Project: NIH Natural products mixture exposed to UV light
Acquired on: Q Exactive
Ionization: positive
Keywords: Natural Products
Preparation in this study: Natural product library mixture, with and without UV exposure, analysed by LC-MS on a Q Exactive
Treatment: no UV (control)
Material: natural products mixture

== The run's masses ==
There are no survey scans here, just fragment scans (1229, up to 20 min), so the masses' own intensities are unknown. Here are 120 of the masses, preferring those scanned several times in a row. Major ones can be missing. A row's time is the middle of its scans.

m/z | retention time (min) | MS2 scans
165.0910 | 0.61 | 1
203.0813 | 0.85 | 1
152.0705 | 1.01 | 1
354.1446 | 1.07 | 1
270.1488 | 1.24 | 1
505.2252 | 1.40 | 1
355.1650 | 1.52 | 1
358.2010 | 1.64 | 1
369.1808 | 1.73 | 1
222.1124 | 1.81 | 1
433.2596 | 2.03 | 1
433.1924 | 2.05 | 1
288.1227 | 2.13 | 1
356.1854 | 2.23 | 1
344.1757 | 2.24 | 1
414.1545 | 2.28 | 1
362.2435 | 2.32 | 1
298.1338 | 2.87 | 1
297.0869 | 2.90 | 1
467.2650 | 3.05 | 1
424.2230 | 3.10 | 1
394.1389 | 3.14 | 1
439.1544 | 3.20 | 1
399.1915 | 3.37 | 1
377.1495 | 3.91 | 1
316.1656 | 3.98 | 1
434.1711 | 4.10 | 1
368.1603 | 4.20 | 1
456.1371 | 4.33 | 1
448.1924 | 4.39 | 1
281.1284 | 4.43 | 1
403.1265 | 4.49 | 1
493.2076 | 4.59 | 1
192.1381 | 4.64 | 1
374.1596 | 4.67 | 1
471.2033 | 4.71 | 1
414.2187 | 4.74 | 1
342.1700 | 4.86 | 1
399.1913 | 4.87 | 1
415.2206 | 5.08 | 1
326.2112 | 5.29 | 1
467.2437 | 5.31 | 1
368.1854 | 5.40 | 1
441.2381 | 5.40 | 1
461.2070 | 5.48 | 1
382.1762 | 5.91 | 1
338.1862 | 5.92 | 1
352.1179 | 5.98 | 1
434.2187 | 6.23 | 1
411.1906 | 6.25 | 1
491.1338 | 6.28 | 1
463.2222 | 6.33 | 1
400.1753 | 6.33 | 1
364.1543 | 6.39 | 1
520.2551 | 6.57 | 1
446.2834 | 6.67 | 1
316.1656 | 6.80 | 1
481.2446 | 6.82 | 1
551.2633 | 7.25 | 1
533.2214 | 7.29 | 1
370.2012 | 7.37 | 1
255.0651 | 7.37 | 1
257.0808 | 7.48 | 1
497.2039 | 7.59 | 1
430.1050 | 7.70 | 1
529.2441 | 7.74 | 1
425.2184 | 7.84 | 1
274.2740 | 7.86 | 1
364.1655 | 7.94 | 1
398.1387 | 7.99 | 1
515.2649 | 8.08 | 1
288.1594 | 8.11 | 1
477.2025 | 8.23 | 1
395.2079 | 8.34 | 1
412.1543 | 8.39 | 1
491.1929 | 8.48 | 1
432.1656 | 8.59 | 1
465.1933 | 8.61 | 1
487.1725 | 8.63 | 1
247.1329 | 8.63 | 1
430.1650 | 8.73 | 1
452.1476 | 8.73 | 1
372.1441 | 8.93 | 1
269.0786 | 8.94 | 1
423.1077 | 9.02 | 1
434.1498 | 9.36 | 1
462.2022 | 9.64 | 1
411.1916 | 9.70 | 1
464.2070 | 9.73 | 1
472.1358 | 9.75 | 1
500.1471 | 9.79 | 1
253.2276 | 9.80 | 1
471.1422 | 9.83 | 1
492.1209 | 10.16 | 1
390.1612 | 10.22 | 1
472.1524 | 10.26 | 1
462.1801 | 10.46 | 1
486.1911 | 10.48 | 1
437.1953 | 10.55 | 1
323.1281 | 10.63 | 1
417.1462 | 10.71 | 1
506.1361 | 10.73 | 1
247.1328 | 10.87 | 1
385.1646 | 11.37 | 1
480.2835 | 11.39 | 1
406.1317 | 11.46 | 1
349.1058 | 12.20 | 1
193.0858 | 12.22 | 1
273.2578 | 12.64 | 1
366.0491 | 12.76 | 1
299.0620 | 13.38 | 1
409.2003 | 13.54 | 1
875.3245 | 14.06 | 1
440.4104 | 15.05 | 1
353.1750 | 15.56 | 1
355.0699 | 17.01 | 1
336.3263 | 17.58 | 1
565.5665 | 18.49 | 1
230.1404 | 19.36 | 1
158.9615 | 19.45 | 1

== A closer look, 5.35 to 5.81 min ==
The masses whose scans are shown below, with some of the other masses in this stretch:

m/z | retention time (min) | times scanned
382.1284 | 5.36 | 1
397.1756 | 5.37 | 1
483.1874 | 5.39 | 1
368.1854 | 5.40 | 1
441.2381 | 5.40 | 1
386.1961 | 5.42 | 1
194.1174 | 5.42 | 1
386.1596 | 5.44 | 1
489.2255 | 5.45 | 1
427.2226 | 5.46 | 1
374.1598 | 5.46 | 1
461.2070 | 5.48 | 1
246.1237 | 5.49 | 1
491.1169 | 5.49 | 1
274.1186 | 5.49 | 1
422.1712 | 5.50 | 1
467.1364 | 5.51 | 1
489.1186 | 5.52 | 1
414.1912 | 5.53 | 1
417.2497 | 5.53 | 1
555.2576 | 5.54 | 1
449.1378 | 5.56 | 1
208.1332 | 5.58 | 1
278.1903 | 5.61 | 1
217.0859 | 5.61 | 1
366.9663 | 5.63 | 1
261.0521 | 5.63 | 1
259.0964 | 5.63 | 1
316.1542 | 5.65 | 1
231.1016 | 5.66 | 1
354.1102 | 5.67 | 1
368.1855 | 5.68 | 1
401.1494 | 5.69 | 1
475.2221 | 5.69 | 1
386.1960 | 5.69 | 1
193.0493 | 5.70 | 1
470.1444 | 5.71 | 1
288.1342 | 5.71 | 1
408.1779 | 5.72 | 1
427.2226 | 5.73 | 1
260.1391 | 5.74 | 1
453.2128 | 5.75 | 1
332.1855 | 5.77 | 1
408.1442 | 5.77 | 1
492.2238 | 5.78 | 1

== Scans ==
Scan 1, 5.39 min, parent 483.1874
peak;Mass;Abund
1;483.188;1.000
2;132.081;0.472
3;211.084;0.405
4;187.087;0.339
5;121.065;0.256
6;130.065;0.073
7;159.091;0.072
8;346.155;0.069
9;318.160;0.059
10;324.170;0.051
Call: Ion C27H28N2NaO5+, likely [M+Na]+ of C27H28N2O5; structure open. Estimated probability 0.74. Class: Lupin alkaloids.
Ranked candidates for C27H28N2O5 [M+Na]+:
- Cc1c(OC(C)C(=O)N2CC3CC(C2)c2cccc(=O)n2C3)ccc2c3c(c(=O)oc12)CCC3 0.13
- CC(Oc1ccc2c3c(c(=O)oc2c1)CCCC3)C(=O)N1CC2CC(C1)c1cccc(=O)n1C2 (in silico) 0.05
- Cc1cc(OC(C)C(=O)N2CC3CC(C2)c2cccc(=O)n2C3)c2c3c(c(=O)oc2c1)CCC3 (in silico) 0.04
- none of these 0.78
Fragment ions:
- 483.188 C27H28N2NaO5+ (precursor)
- 318.160 C20H23NaO2+•
- 211.084 C11H12N2NaO+
- 187.087 C11H11N2O+
- 159.091 C10H11N2+
- 132.081 C9H10N+
- 130.065 C9H8N+
- 121.065 C8H9O+

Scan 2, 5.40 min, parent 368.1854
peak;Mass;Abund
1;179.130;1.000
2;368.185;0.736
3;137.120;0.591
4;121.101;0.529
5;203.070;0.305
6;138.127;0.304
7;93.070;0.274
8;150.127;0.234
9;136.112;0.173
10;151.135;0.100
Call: The ion is C22H26NO4+. Estimated probability 0.99. Class: Coumarins and derivatives.
Fragment ions:
- 368.185 C22H26NO4+ (precursor)
- 203.070 C12H11O3+
- 179.130 C11H17NO+•
- 150.127 C10H16N+
- 138.127 C9H16N+
- 136.112 C9H14N+
- 121.101 C9H13+
- 93.070 C7H9+

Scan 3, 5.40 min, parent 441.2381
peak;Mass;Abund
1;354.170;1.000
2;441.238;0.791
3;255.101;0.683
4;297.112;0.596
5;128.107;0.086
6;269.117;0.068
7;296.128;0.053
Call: Level 3: C25H32N2O5 | [M+H]+ | Cc1oc2c(C)c3oc(=O)c(CCC(=O)NCCCN4CCOCC4)c(C)c3cc2c1C or isomer. (Phenylpropanoids and polyketides > Coumarins and derivatives).
Fragment ions:
- 441.238 C25H33N2O5+ (precursor)
- 354.170 C21H24NO4+ (C4H9NO lost)
- 297.112 C18H17O4+
- 296.128 C18H18NO3+
- 269.117 C17H17O3+
- 255.101 C16H15O3+
- 128.107 C7H14NO+

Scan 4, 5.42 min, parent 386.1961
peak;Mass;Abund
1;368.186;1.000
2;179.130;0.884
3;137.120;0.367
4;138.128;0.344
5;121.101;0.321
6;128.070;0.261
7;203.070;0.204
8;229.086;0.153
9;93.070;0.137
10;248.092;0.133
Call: [M+H]+ of C22H27NO5; probably Cc1c(C)c2ccc(OCC(=O)N3CCC4(O)CCCCC4C3)cc2oc1=O or a near isomer. Estimated probability 0.81. Class: Coumarins and derivatives.
Fragment ions:
- 368.186 C22H26NO4+ (H2O lost)
- 248.092 C13H14NO4+
- 229.086 C14H13O3+
- 203.070 C12H11O3+
- 179.130 C11H17NO+•
- 138.128 C9H16N+
- 128.070 C6H10NO2+
- 121.101 C9H13+
- 93.070 C7H9+

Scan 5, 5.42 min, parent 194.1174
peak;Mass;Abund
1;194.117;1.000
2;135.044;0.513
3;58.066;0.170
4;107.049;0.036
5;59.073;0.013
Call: Tentatively (4-carboxyphenyl)methyl-trimethylazanium, C[N+](C)(C)Cc1ccc(C(=O)O)cc1 or a related isomer (C11H16NO2, [M]+). Estimated probability 0.52.
Ranked candidates for C11H16NO2 [M]+:
- (4-carboxyphenyl)methyl-trimethylazanium, C[N+](C)(C)Cc1ccc(C(=O)O)cc1 0.35
- (3-carboxyphenyl)methyl-trimethylazanium, C[N+](C)(C)Cc1cccc(C(=O)O)c1 0.06
- none of these 0.59
Fragment ions:
- 194.117 C11H16NO2+ (precursor)
- 135.044 C8H7O2+ (C3H9N lost)
- 107.049 C7H7O+ (C4H9NO lost)
- 58.066 C3H8N+

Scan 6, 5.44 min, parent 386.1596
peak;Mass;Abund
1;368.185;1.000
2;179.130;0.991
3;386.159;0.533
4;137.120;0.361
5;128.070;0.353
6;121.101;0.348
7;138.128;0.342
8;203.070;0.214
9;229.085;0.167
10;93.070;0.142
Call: Ion formula probably C21H24NO6+. Estimated probability 0.56.
Ranked candidates for C21H23NO6 [M+H]+:
- O=C(O)C1CCN(C(=O)COc2ccc3c4c(c(=O)oc3c2)CCCC4)CC1 0.40
- none of these 0.60
Fragment ions:
- 386.159 C21H24NO6+ (precursor)
- 229.085 C14H13O3+
- 203.070 C12H11O3+
- 179.130 C11H17NO+•
- 138.128 C9H16N+
- 128.070 C6H10NO2+
- 121.101 C9H13+
- 93.070 C7H9+

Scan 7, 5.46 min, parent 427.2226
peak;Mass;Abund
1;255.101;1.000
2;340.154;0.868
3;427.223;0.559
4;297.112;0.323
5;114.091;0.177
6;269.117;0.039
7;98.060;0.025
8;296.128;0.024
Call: Level 3: C24H30N2O5 | [M+H]+ | Cc1oc2c(C)c3oc(=O)c(CCC(=O)NCCN4CCOCC4)c(C)c3cc2c1C or isomer. (Phenylpropanoids and polyketides > Coumarins and derivatives).
Fragment ions:
- 427.223 C24H31N2O5+ (precursor)
- 340.154 C20H22NO4+ (C4H9NO lost)
- 297.112 C18H17O4+
- 296.128 C18H18NO3+
- 269.117 C17H17O3+
- 255.101 C16H15O3+
- 114.091 C6H12NO+

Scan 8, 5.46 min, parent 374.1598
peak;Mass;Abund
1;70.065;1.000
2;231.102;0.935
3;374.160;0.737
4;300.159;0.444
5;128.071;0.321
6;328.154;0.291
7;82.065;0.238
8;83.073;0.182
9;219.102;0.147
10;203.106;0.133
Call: Likely CCCc1cc(=O)oc2c(C)c(OCC(=O)N3CCCC3C(=O)O)ccc12 (C20H23NO6, [M+H]+). Estimated probability 0.74. Class: Carboxylic acids and derivatives.
Ranked candidates for C20H23NO6 [M+H]+:
- CCCc1cc(=O)oc2c(C)c(OCC(=O)N3CCCC3C(=O)O)ccc12 0.74
- none of these 0.26
Fragment ions:
- 374.160 C20H24NO6+ (precursor)
- 328.154 C19H22NO4+ (CH2O2 lost)
- 300.159 C18H22NO3+ (C2H2O3 lost)
- 231.102 C14H15O3+ (piece *COc1ccc2c(CCC)cc(=O)oc2c1C)
- 219.102 C13H15O3+ (piece *Oc1ccc2c(CCC)cc(=O)oc2c1C)
- 203.106 C13H15O2+ (piece *c1ccc2c(CCC)cc(=O)oc2c1C)
- 128.071 C6H10NO2+
- 82.065 C5H8N+
- 70.065 C4H8N+ pyrrolinium (proline/pyrrolidine immonium)

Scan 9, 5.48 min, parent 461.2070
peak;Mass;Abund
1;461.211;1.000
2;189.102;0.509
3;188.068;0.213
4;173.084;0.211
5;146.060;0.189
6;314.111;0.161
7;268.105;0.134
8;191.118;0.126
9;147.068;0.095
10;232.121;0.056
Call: C27H28N2O5, [M+H]+: Cc1c(OCC(=O)N2CC3CC(C2)c2cccc(=O)n2C3)ccc2c3c(c(=O)oc12)CCCC3 or an isomer (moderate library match). Compound class: Alkaloids and derivatives / Lupin alkaloids.
Fragment ions:
- 461.211 C27H29N2O5+ (precursor)
- 232.121 C13H16N2O2+•
- 191.118 C11H15N2O+
- 189.102 C11H13N2O+
- 173.084 C11H11NO+•
- 147.068 C9H9NO+•
- 146.060 C9H8NO+

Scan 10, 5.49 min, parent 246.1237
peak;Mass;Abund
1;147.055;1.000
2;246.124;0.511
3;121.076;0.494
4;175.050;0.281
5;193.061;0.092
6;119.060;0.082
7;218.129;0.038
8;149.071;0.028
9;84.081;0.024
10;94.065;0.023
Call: The ion is C13H16N3O2+. Estimated probability 0.99. Class: Carboxylic acids and derivatives.
Fragment ions:
- 246.124 C13H16N3O2+ (precursor)
- 175.050 C9H7N2O2+ (C4H9N lost)
- 147.055 C8H7N2O+ (C5H9NO lost)
- 121.076 C7H9N2+
- 119.060 C7H7N2+

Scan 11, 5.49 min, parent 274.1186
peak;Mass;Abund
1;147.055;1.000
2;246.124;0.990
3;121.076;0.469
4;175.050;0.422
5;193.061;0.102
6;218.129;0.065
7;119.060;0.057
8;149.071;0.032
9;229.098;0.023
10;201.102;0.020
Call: Ion formula probably C14H16N3O3+. Estimated probability 0.64.
Ranked candidates for C14H17N3O4 [M+H-H2O]+:
- CC(C)C(NC(=O)N1CC(=O)Nc2ccccc21)C(=O)O 0.28
- CCCC(NC(=O)N1CC(=O)Nc2ccccc21)C(=O)O 0.03
- none of these 0.69
Fragment ions:
- 246.124 C13H16N3O2+ (CO lost)
- 218.129 C12H16N3O+ (C2O2 lost)
- 193.061 C9H9N2O3+ (C5H7N lost)
- 175.050 C9H7N2O2+ (C5H9NO lost)
- 147.055 C8H7N2O+
- 121.076 C7H9N2+
- 119.060 C7H7N2+

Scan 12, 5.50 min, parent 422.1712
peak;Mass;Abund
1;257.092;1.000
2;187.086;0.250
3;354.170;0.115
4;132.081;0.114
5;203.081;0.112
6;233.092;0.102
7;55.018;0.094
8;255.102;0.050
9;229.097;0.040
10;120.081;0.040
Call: Likely O=C(CCN1C(=O)C2Cc3ccccc3CN2C1=O)NC(Cc1ccccc1)C(=O)O (C23H23N3O5, [M+H]+). Estimated probability 0.85. Class: Carboxylic acids and derivatives.
Ranked candidates for C23H23N3O5 [M+H]+:
- O=C(CCN1C(=O)C2Cc3ccccc3CN2C1=O)NC(Cc1ccccc1)C(=O)O 0.85
- none of these 0.15
Fragment ions:
- 354.170 C21H24NO4+ (C2N2O lost)
- 257.092 C14H13N2O3+ (piece *C(=O)CCN1C(=O)C2Cc3ccccc3CN2C1=O)
- 255.102 C16H15O3+
- 233.092 C12H13N2O3+
- 203.081 C11H11N2O2+ (piece *N1C(=O)C2Cc3ccccc3CN2C1=O)
- 187.086 C11H11N2O+
- 132.081 C9H10N+
- 55.018 C3H3O+

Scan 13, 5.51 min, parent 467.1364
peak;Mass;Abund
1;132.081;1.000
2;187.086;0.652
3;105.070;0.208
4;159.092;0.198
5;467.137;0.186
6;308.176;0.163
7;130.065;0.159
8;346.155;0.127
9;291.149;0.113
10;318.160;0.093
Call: By mass alone: 159.092 C10H11N2+, 132.081 C9H10N+, 130.065 C9H8N+, 105.070 C8H9+. Commonly read as 159.092 (tryptophan immonium), 130.065 (indole methylene), though other structures fit.

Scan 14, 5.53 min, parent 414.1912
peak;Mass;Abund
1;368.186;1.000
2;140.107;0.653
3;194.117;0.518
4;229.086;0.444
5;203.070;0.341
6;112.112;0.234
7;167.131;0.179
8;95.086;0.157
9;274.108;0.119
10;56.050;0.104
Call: Likely CC(Oc1ccc2c3c(c(=O)oc2c1)CCC3)C(=O)NCC1CCC(C(=O)O)CC1 (C23H27NO6, [M+H]+). Estimated probability 0.76. Class: Coumarins and derivatives.
Ranked candidates for C23H27NO6 [M+H]+:
- CC(Oc1ccc2c3c(c(=O)oc2c1)CCC3)C(=O)NCC1CCC(C(=O)O)CC1 0.76
- none of these 0.24
Fragment ions:
- 368.186 C22H26NO4+ (CH2O2 lost)
- 274.108 C15H16NO4+ (piece *NC(=O)C(C)Oc1ccc2c3c(c(=O)oc2c1)CCC3)
- 229.086 C14H13O3+ (piece *C(C)Oc1ccc2c3c(c(=O)oc2c1)CCC3)
- 203.070 C12H11O3+ (piece *Oc1ccc2c3c(c(=O)oc2c1)CCC3)
- 194.117 C11H16NO2+
- 140.107 C8H14NO+
- 112.112 C7H14N+
- 95.086 C7H11+
- 56.050 C3H6N+

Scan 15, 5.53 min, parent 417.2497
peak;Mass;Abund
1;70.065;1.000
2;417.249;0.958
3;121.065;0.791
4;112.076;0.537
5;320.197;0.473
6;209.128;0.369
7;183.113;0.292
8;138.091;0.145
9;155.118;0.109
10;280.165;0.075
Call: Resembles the [M+H]+ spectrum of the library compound (COc1ccccc1CNC(=O)C(C)NC(=O)C1CCN(C(=O)C(N)CC(C)C)CC1, m/z 433.2809); the precursor differs by -CH4. Ion C22H33N4O4+, neutral C22H32N4O4. The scaffold is a hypothesis.
Fragment ions:
- 417.249 C22H33N4O4+ (precursor)
- 320.197 C17H26N3O3+ (C5H7NO lost)
- 280.165 C14H22N3O3+
- 209.128 C11H17N2O2+
- 183.113 C9H15N2O2+
- 155.118 C8H15N2O+
- 138.091 C8H12NO+
- 121.065 C8H9O+
- 112.076 C6H10NO+

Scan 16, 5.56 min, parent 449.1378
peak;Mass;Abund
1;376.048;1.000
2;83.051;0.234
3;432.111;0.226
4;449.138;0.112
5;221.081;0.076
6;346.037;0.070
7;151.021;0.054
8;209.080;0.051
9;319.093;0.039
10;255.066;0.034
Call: Ion formula probably C21H25N2O7S+. Estimated probability 0.86.
Fragment ions:
- 449.138 C21H25N2O7S+ (precursor)
- 432.111 C21H22NO7S+ (NH3 lost)
- 376.048 C17H14NO7S+ (C4H11N lost)
- 346.037 C16H12NO6S+
- 221.081 C12H13O4+
- 209.080 C11H13O4+
- 151.021 C8H7OS+

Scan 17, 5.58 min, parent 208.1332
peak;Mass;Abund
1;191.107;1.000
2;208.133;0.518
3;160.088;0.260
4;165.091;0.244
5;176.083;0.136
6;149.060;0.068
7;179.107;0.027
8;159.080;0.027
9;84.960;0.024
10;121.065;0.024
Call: The ion is C12H18NO2+. Estimated probability 1.00. Class: Tetrahydroisoquinolines.
Fragment ions:
- 208.133 C12H18NO2+ (precursor)
- 191.107 C12H15O2+ (NH3 lost)
- 176.083 C11H12O2+•
- 165.091 C10H13O2+ (C2H5N lost)
- 160.088 C11H12O+•
- 149.060 C9H9O2+ (C3H9N lost)

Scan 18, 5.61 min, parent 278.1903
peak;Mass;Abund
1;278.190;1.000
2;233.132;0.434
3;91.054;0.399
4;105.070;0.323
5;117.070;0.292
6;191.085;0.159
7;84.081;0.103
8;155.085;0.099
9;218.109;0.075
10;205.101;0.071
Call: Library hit: Amitriptyline; C20H23N; [M+H]+; CN(C)CCC=C1c2ccccc2CCc2ccccc21. No standard was run, so an isomer is possible. (Benzenoids > Dibenzocycloheptenes).
Fragment ions:
- 278.190 C20H24N+ (precursor)
- 233.132 C18H17+ (C2H7N lost)
- 218.109 C17H14+•
- 205.101 C16H13+ (piece *C=C1c2ccccc2CCc2ccccc21)
- 191.085 C15H11+ (C5H13N lost)
- 155.085 C12H11+
- 117.070 C9H9+
- 105.070 C8H9+
- 91.054 C7H7+ benzyl/tropylium
- 84.081 C5H10N+

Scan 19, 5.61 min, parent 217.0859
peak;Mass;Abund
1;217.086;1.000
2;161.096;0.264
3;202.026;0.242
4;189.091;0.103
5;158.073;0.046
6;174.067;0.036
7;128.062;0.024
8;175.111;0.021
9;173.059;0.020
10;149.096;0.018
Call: The ion is C13H13O3+. Estimated probability 0.98.
Fragment ions:
- 217.086 C13H13O3+ (precursor)
- 189.091 C12H13O2+ (CO lost)
- 174.067 C11H10O2+•
- 173.059 C11H9O2+ (C2H4O lost)
- 161.096 C11H13O+ (C2O2 lost)
- 158.073 C11H10O+•

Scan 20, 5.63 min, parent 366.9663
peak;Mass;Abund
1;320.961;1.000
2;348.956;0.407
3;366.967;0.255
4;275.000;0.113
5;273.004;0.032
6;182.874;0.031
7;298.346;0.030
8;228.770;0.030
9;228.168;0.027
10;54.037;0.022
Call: Likely inorganic or metal-containing ion. Estimated probability 0.65.

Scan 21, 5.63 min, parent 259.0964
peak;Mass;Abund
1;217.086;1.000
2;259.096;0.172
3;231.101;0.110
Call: The ion is C15H15O4+. Possibly formed in the source. Estimated probability 0.99.
Fragment ions:
- 259.096 C15H15O4+ (precursor)
- 231.101 C14H15O3+ (CO lost)
- 217.086 C13H13O3+ (C2H2O lost)

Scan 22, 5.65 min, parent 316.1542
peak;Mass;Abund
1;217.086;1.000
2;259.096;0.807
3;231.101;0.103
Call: The ion is C18H22NO4+. Estimated probability 1.00.
Fragment ions:
- 259.096 C15H15O4+ (C3H7N lost)
- 231.101 C14H15O3+ (C4H7NO lost)
- 217.086 C13H13O3+ (C5H9NO lost)

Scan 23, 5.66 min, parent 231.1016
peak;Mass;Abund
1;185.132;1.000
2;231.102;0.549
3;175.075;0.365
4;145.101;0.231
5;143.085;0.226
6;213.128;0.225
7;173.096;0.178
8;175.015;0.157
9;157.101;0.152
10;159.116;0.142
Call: Ion formula probably C14H15O3+. Possibly formed in the source. Estimated probability 0.56.
Fragment ions:
- 231.102 C14H15O3+ (precursor)
- 175.075 C11H11O2+ (C3H4O lost)
- 173.096 C12H13O+ (C2H2O2 lost)
- 159.116 C12H15+ (C2O3 lost)
- 157.101 C12H13+ (C2H2O3 lost)
- 145.101 C11H13+ (C3H2O3 lost)
- 143.085 C11H11+ (C3H4O3 lost)

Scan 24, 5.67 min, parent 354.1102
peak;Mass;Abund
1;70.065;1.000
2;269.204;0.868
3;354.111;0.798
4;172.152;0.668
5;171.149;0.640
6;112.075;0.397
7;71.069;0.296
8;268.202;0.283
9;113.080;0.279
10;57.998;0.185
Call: The ion is C18H21KNO4+. This ion alone may not settle the call.

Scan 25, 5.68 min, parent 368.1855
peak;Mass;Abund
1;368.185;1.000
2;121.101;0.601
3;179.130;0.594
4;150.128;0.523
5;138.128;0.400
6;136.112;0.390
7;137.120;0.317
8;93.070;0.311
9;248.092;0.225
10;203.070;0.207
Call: The ion is C22H26NO4+. Estimated probability 0.99. Class: Coumarins and derivatives.
Fragment ions:
- 368.185 C22H26NO4+ (precursor)
- 248.092 C13H14NO4+
- 203.070 C12H11O3+
- 179.130 C11H17NO+•
- 150.128 C10H16N+
- 138.128 C9H16N+
- 136.112 C9H14N+
- 121.101 C9H13+
- 93.070 C7H9+

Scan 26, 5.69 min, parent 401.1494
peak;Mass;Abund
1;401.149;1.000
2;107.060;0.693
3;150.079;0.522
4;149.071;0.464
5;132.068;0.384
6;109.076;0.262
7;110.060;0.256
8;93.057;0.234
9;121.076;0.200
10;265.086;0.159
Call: [M+H]+ of C24H20N2O4. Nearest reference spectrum 2-((8-methyl-2-oxo-4-phenyl-2H-chromen-7-yl)oxy)-N-(pyridin-2-ylmethyl)acetamide, Cc1c(OCC(=O)NCc2ccccn2)ccc2c(-c3ccccc3)cc(=O)oc12; the fit is partial, so an isomer is as likely. Class: Neoflavonoids.
Fragment ions:
- 401.149 C24H21N2O4+ (precursor)
- 265.086 C17H13O3+
- 150.079 C8H10N2O+•
- 149.071 C8H9N2O+
- 132.068 C8H8N2+•
- 121.076 C7H9N2+
- 109.076 C6H9N2+
- 107.060 C6H7N2+

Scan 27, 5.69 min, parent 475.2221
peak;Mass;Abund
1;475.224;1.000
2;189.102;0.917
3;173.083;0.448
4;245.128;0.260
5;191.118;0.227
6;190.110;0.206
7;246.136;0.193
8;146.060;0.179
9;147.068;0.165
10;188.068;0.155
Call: Level 3: C28H30N2O5 | [M+H]+ | Cc1c(OC(C)C(=O)N2CC3CC(C2)c2cccc(=O)n2C3)ccc2c3c(c(=O)oc12)CCCC3 or isomer. Compound class: Alkaloids and derivatives / Lupin alkaloids.
Fragment ions:
- 475.224 C28H31N2O5+ (precursor)
- 246.136 C14H18N2O2+•
- 245.128 C14H17N2O2+
- 191.118 C11H15N2O+
- 190.110 C11H14N2O+•
- 189.102 C11H13N2O+
- 173.083 C11H11NO+•
- 147.068 C9H9NO+•
- 146.060 C9H8NO+

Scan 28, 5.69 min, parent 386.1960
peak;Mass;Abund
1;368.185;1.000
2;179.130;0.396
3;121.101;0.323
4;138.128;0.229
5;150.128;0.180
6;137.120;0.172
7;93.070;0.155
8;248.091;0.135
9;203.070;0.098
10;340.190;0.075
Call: [M+H]+ of C22H27NO5; probably Cc1c(C)c2ccc(OCC(=O)N3CCC4(O)CCCCC4C3)cc2oc1=O or a near isomer. Estimated probability 0.83. Class: Coumarins and derivatives.
Fragment ions:
- 368.185 C22H26NO4+ (H2O lost)
- 340.190 C21H26NO3+ (CH2O2 lost)
- 248.091 C13H14NO4+
- 203.070 C12H11O3+
- 179.130 C11H17NO+•
- 150.128 C10H16N+
- 138.128 C9H16N+
- 121.101 C9H13+
- 93.070 C7H9+

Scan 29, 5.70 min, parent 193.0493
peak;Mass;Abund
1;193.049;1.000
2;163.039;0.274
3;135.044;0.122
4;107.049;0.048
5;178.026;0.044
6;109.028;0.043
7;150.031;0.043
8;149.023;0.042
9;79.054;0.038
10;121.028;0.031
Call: The ion is C10H9O4+. Estimated probability 1.00.
Fragment ions:
- 193.049 C10H9O4+ (precursor)
- 178.026 C9H6O4+•
- 163.039 C9H7O3+ (CH2O lost)
- 150.031 C8H6O3+•
- 149.023 C8H5O3+ (C2H4O lost)
- 135.044 C8H7O2+ (C2H2O2 lost)
- 121.028 C7H5O2+ (C3H4O2 lost)
- 109.028 C6H5O2+ (C4H4O2 lost)
- 107.049 C7H7O+ (C3H2O3 lost)
- 79.054 C6H7+

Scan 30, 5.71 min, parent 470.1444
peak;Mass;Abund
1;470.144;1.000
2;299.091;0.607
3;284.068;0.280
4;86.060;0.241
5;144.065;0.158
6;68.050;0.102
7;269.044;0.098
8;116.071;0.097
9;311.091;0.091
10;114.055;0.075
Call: C24H23NO9, [M+H]+: c1c(OC)ccc(OC)c1C=C1Oc2cc(OCC(=O)N3CC(O)CC3C(=O)O)ccc2C1=O or an isomer (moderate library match). Belongs to Aurone flavonoids.
Fragment ions:
- 470.144 C24H24NO9+ (precursor)
- 311.091 C18H15O5+
- 299.091 C17H15O5+
- 284.068 C16H12O5+•
- 269.044 C15H9O5+
- 144.065 C6H10NO3+
- 116.071 C5H10NO2+
- 114.055 C5H8NO2+

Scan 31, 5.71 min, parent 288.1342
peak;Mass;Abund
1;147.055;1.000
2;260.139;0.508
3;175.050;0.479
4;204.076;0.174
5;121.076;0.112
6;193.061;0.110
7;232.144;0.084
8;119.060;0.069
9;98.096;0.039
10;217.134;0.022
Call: Level 4: C15H18N3O3+.
Fragment ions:
- 260.139 C14H18N3O2+ (CO lost)
- 232.144 C13H18N3O+ (C2O2 lost)
- 204.076 C10H10N3O2+ (C5H8O lost)
- 193.061 C9H9N2O3+ (C6H9N lost)
- 175.050 C9H7N2O2+
- 147.055 C8H7N2O+
- 121.076 C7H9N2+
- 119.060 C7H7N2+

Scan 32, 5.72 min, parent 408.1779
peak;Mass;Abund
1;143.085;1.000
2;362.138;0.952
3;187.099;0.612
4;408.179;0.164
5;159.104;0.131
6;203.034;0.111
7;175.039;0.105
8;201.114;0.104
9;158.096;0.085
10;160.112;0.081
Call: Comes out with scan 28, and the two masses fit one molecule, C22H27NO5, as [M+H]+ there and [M+Na]+ here. [M+Na]+ of C22H27NO5; probably Cc1c(C)c2ccc(OCC(=O)N3CCC4(O)CCCCC4C3)cc2oc1=O or a near isomer. Estimated probability 0.77. Class: Coumarins and derivatives. This ion alone may not settle the call.
Fragment ions:
- 408.179 C22H27NNaO5+ (precursor)
- 203.034 C11H7O4+
- 201.114 C13H15NO+•
- 187.099 C12H13NO+•
- 175.039 C10H7O3+
- 160.112 C11H14N+
- 159.104 C11H13N+•
- 158.096 C11H12N+
- 143.085 C11H11+

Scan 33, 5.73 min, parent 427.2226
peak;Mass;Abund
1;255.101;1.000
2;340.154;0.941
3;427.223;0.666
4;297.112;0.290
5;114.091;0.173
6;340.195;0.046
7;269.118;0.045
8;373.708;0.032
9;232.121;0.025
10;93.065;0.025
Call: C24H30N2O5, seen as [M+H]+; assigned to Cc1oc2c(C)c3oc(=O)c(CCC(=O)NCCN4CCOCC4)c(C)c3cc2c1C. Estimated probability 1.00. Class: Coumarins and derivatives.
Ranked candidates for C24H30N2O5 [M+H]+:
- Cc1oc2c(C)c3oc(=O)c(CCC(=O)NCCN4CCOCC4)c(C)c3cc2c1C 1.00
- none of these 0.00
Fragment ions:
- 427.223 C24H31N2O5+ (precursor)
- 340.154 C20H22NO4+ (piece *CCNC(=O)CCc1c(C)c2cc3c(C)c(C)oc3c(C)c2oc1=O)
- 297.112 C18H17O4+ (piece *C(=O)CCc1c(C)c2cc3c(C)c(C)oc3c(C)c2oc1=O)
- 255.101 C16H15O3+ (piece *Cc1c(C)c2cc3c(C)c(C)oc3c(C)c2oc1=O)
- 114.091 C6H12NO+ (piece *CCN1CCOCC1)

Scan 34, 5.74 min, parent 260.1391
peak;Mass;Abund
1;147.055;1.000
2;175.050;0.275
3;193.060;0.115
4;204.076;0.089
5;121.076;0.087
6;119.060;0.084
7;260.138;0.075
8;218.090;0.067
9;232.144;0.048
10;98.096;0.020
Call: Ion C14H18N3O2+, likely [M+H]+ of C14H17N3O2; structure open. Estimated probability 0.90.
Fragment ions:
- 260.138 C14H18N3O2+ (precursor)
- 232.144 C13H18N3O+ (CO lost)
- 204.076 C10H10N3O2+ (C4H8 lost)
- 175.050 C9H7N2O2+ (C5H11N lost)
- 147.055 C8H7N2O+
- 121.076 C7H9N2+
- 119.060 C7H7N2+

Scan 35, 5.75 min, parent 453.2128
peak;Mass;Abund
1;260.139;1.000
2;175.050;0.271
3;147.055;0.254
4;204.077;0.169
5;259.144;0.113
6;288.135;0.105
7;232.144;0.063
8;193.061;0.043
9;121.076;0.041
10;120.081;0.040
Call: [M+H]+ of C24H28N4O5; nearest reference CC(C)CC(NC(=O)N1CC(=O)Nc2ccccc21)C(=O)NC(Cc1ccccc1)C(=O)O, or a close isomer. The spectrum does not separate it from CCC(C)C(NC(=O)N1CC(=O)Nc2ccccc21)C(=O)NC(Cc1ccccc1)C(=O)O. Belongs to Organic acids and derivatives / Carboxylic acids and derivatives.
Fragment ions:
- 288.135 C15H18N3O3+
- 260.139 C14H18N3O2+
- 259.144 C15H19N2O2+
- 232.144 C13H18N3O+
- 204.077 C10H10N3O2+
- 175.050 C9H7N2O2+
- 147.055 C8H7N2O+
- 121.076 C7H9N2+
- 120.081 C8H10N+

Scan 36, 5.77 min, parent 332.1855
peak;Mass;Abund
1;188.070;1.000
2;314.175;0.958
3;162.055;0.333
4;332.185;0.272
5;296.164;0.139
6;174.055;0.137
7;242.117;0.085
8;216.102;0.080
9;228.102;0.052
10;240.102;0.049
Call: C19H25NO4, [M+H]+: Bucharidine or an isomer (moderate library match). CC(c1c(O)nc2ccccc2c1O)C1(C)CCC(O)C(C)(C)O1. Class: Quinolines and derivatives.
Fragment ions:
- 332.185 C19H26NO4+ (precursor)
- 314.175 C19H24NO3+ (H2O lost)
- 296.164 C19H22NO2+ (2 H2O lost)
- 242.117 C15H16NO2+ (C4H10O2 lost)
- 228.102 C14H14NO2+
- 216.102 C13H14NO2+
- 188.070 C11H10NO2+
- 174.055 C10H8NO2+
- 162.055 C9H8NO2+

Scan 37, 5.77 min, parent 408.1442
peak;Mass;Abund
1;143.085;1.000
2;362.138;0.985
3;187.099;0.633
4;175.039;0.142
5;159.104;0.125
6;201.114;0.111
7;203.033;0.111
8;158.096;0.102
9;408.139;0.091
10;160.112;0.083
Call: C23H21NO6, [M+H]+: C(Oc1ccc2ccc(=O)oc2c1)C(=O)N1CCC(C(=O)O)(c2ccccc2)CC1 or an isomer (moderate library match). Class: Organoheterocyclic compounds > Piperidines.
Fragment ions:
- 362.138 C22H20NO4+ (CH2O2 lost)
- 203.033 C11H7O4+
- 201.114 C13H15NO+•
- 187.099 C12H13NO+•
- 175.039 C10H7O3+
- 160.112 C11H14N+
- 159.104 C11H13N+•
- 158.096 C11H12N+
- 143.085 C11H11+

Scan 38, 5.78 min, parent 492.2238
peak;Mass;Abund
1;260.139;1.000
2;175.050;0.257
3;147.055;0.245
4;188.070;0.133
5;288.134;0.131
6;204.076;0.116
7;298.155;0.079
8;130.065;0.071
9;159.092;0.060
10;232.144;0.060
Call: C26H29N5O5, [M+H]+: CC(C)CC(NC(=O)N1CC(=O)Nc2ccccc21)C(=O)NC(Cc1c[nH]c2ccccc12)C(=O)O or an isomer (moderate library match). The spectrum does not separate it from CCC(C)C(NC(=O)N1CC(=O)Nc2ccccc21)C(=O)NC(Cc1c[nH]c2ccccc12)C(=O)O. Belongs to Organic acids and derivatives > Carboxylic acids and derivatives.
Fragment ions:
- 298.155 C17H20N3O2+
- 288.134 C15H18N3O3+
- 260.139 C14H18N3O2+
- 232.144 C13H18N3O+
- 204.076 C10H10N3O2+
- 188.070 C11H10NO2+
- 175.050 C9H7N2O2+
- 159.092 C10H11N2+
- 147.055 C8H7N2O+
- 130.065 C9H8N+

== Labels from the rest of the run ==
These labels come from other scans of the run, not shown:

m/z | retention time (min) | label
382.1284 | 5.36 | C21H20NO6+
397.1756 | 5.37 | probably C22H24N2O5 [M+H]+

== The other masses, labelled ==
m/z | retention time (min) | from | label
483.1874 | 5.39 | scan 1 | probably C27H28N2O5 [M+Na]+
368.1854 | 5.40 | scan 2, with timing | probably [M+H-H2O]+ of the molecule that gives 386.1961 (C22H27NO5)
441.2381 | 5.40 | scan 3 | tentatively Cc1oc2c(C)c3oc(=O)c(CCC(=O)NCCCN4CCOCC4)c(C)c3cc2c1C or an isomer, C25H32N2O5 [M+H]+
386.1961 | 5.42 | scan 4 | likely Cc1c(C)c2ccc(OCC(=O)N3CCC4(O)CCCCC4C3)cc2oc1=O or an isomer, C22H27NO5 [M+H]+
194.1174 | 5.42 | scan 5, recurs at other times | tentatively (4-carboxyphenyl)methyl-trimethylazanium or an isomer, C11H16NO2 [M]+, usually a lab contaminant (perhaps background, or a peak's tail)
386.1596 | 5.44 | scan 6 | tentatively C21H24NO6+
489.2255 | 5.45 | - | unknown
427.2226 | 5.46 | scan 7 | tentatively Cc1oc2c(C)c3oc(=O)c(CCC(=O)NCCN4CCOCC4)c(C)c3cc2c1C or an isomer, C24H30N2O5 [M+H]+
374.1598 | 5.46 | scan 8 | likely CCCc1cc(=O)oc2c(C)c(OCC(=O)N3CCCC3C(=O)O)ccc12, C20H23NO6 [M+H]+
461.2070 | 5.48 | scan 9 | tentatively Cc1c(OCC(=O)N2CC3CC(C2)c2cccc(=O)n2C3)ccc2c3c(c(=O)oc12)CCCC3 or an isomer, C27H28N2O5 [M+H]+
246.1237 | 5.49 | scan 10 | C13H16N3O2+
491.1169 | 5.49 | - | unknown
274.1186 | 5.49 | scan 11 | tentatively C14H16N3O3+
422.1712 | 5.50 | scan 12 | likely O=C(CCN1C(=O)C2Cc3ccccc3CN2C1=O)NC(Cc1ccccc1)C(=O)O, C23H23N3O5 [M+H]+
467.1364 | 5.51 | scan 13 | unknown
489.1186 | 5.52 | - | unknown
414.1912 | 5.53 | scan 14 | likely CC(Oc1ccc2c3c(c(=O)oc2c1)CCC3)C(=O)NCC1CCC(C(=O)O)CC1, C23H27NO6 [M+H]+
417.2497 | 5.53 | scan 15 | probably C22H32N4O4 [M+H]+
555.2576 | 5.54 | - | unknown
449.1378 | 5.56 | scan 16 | tentatively C21H25N2O7S+
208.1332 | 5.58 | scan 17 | C12H18NO2+
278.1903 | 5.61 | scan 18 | putatively Amitriptyline, C20H23N [M+H]+
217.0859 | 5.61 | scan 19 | C13H13O3+
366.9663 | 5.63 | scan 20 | probably an inorganic or metal-containing ion
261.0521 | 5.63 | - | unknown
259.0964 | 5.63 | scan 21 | C15H15O4+
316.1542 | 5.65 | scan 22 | C18H22NO4+
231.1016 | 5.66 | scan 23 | tentatively C14H15O3+
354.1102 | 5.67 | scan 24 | probably C18H21KNO4+
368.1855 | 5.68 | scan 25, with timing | probably [M+H-H2O]+ of the molecule that gives 386.1960 (C22H27NO5)
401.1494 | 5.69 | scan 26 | tentatively 2-((8-methyl-2-oxo-4-phenyl-2H-chromen-7-yl)oxy)-N-(pyridin-2-ylmethyl)acetamide or an isomer, C24H20N2O4 [M+H]+
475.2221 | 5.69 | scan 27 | tentatively Cc1c(OC(C)C(=O)N2CC3CC(C2)c2cccc(=O)n2C3)ccc2c3c(c(=O)oc12)CCCC3 or an isomer, C28H30N2O5 [M+H]+
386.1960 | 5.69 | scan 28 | likely Cc1c(C)c2ccc(OCC(=O)N3CCC4(O)CCCCC4C3)cc2oc1=O or an isomer, C22H27NO5 [M+H]+
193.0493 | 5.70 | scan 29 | C10H9O4+
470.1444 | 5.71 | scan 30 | tentatively COc1ccc(OC)c(C=C2Oc3cc(OCC(=O)N4CC(O)CC4C(=O)O)ccc3C2=O)c1 or an isomer, C24H23NO9 [M+H]+
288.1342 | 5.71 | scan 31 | C15H18N3O3+
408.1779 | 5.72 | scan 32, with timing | probably [M+Na]+ of the molecule that gives 386.1960 (C22H27NO5)
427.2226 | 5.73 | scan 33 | Cc1oc2c(C)c3oc(=O)c(CCC(=O)NCCN4CCOCC4)c(C)c3cc2c1C, C24H30N2O5 [M+H]+
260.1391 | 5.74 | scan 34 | probably C14H17N3O2 [M+H]+
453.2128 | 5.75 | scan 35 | tentatively CC(C)CC(NC(=O)N1CC(=O)Nc2ccccc21)C(=O)NC(Cc1ccccc1)C(=O)O or an isomer, C24H28N4O5 [M+H]+
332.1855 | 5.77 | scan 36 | tentatively Bucharidine or an isomer, C19H25NO4 [M+H]+
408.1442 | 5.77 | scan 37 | tentatively O=C(COc1ccc2ccc(=O)oc2c1)N1CCC(C(=O)O)(c2ccccc2)CC1 or an isomer, C23H21NO6 [M+H]+
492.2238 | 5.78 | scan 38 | tentatively CC(C)CC(NC(=O)N1CC(=O)Nc2ccccc21)C(=O)NC(Cc1c[nH]c2ccccc12)C(=O)O or an isomer, C26H29N5O5 [M+H]+

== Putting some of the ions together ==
- At 5.42 min, 2 masses probably come from one molecule, likely Cc1c(C)c2ccc(OCC(=O)N3CCC4(O)CCCCC4C3)cc2oc1=O or an isomer (C22H27NO5): 386.1961 [M+H]+ and 368.1854 [M+H-H2O]+.
- At 5.69 min, 3 masses probably come from one molecule, likely Cc1c(C)c2ccc(OCC(=O)N3CCC4(O)CCCCC4C3)cc2oc1=O or an isomer (C22H27NO5): 386.1960 [M+H]+, 408.1779 [M+Na]+ and 368.1855 [M+H-H2O]+.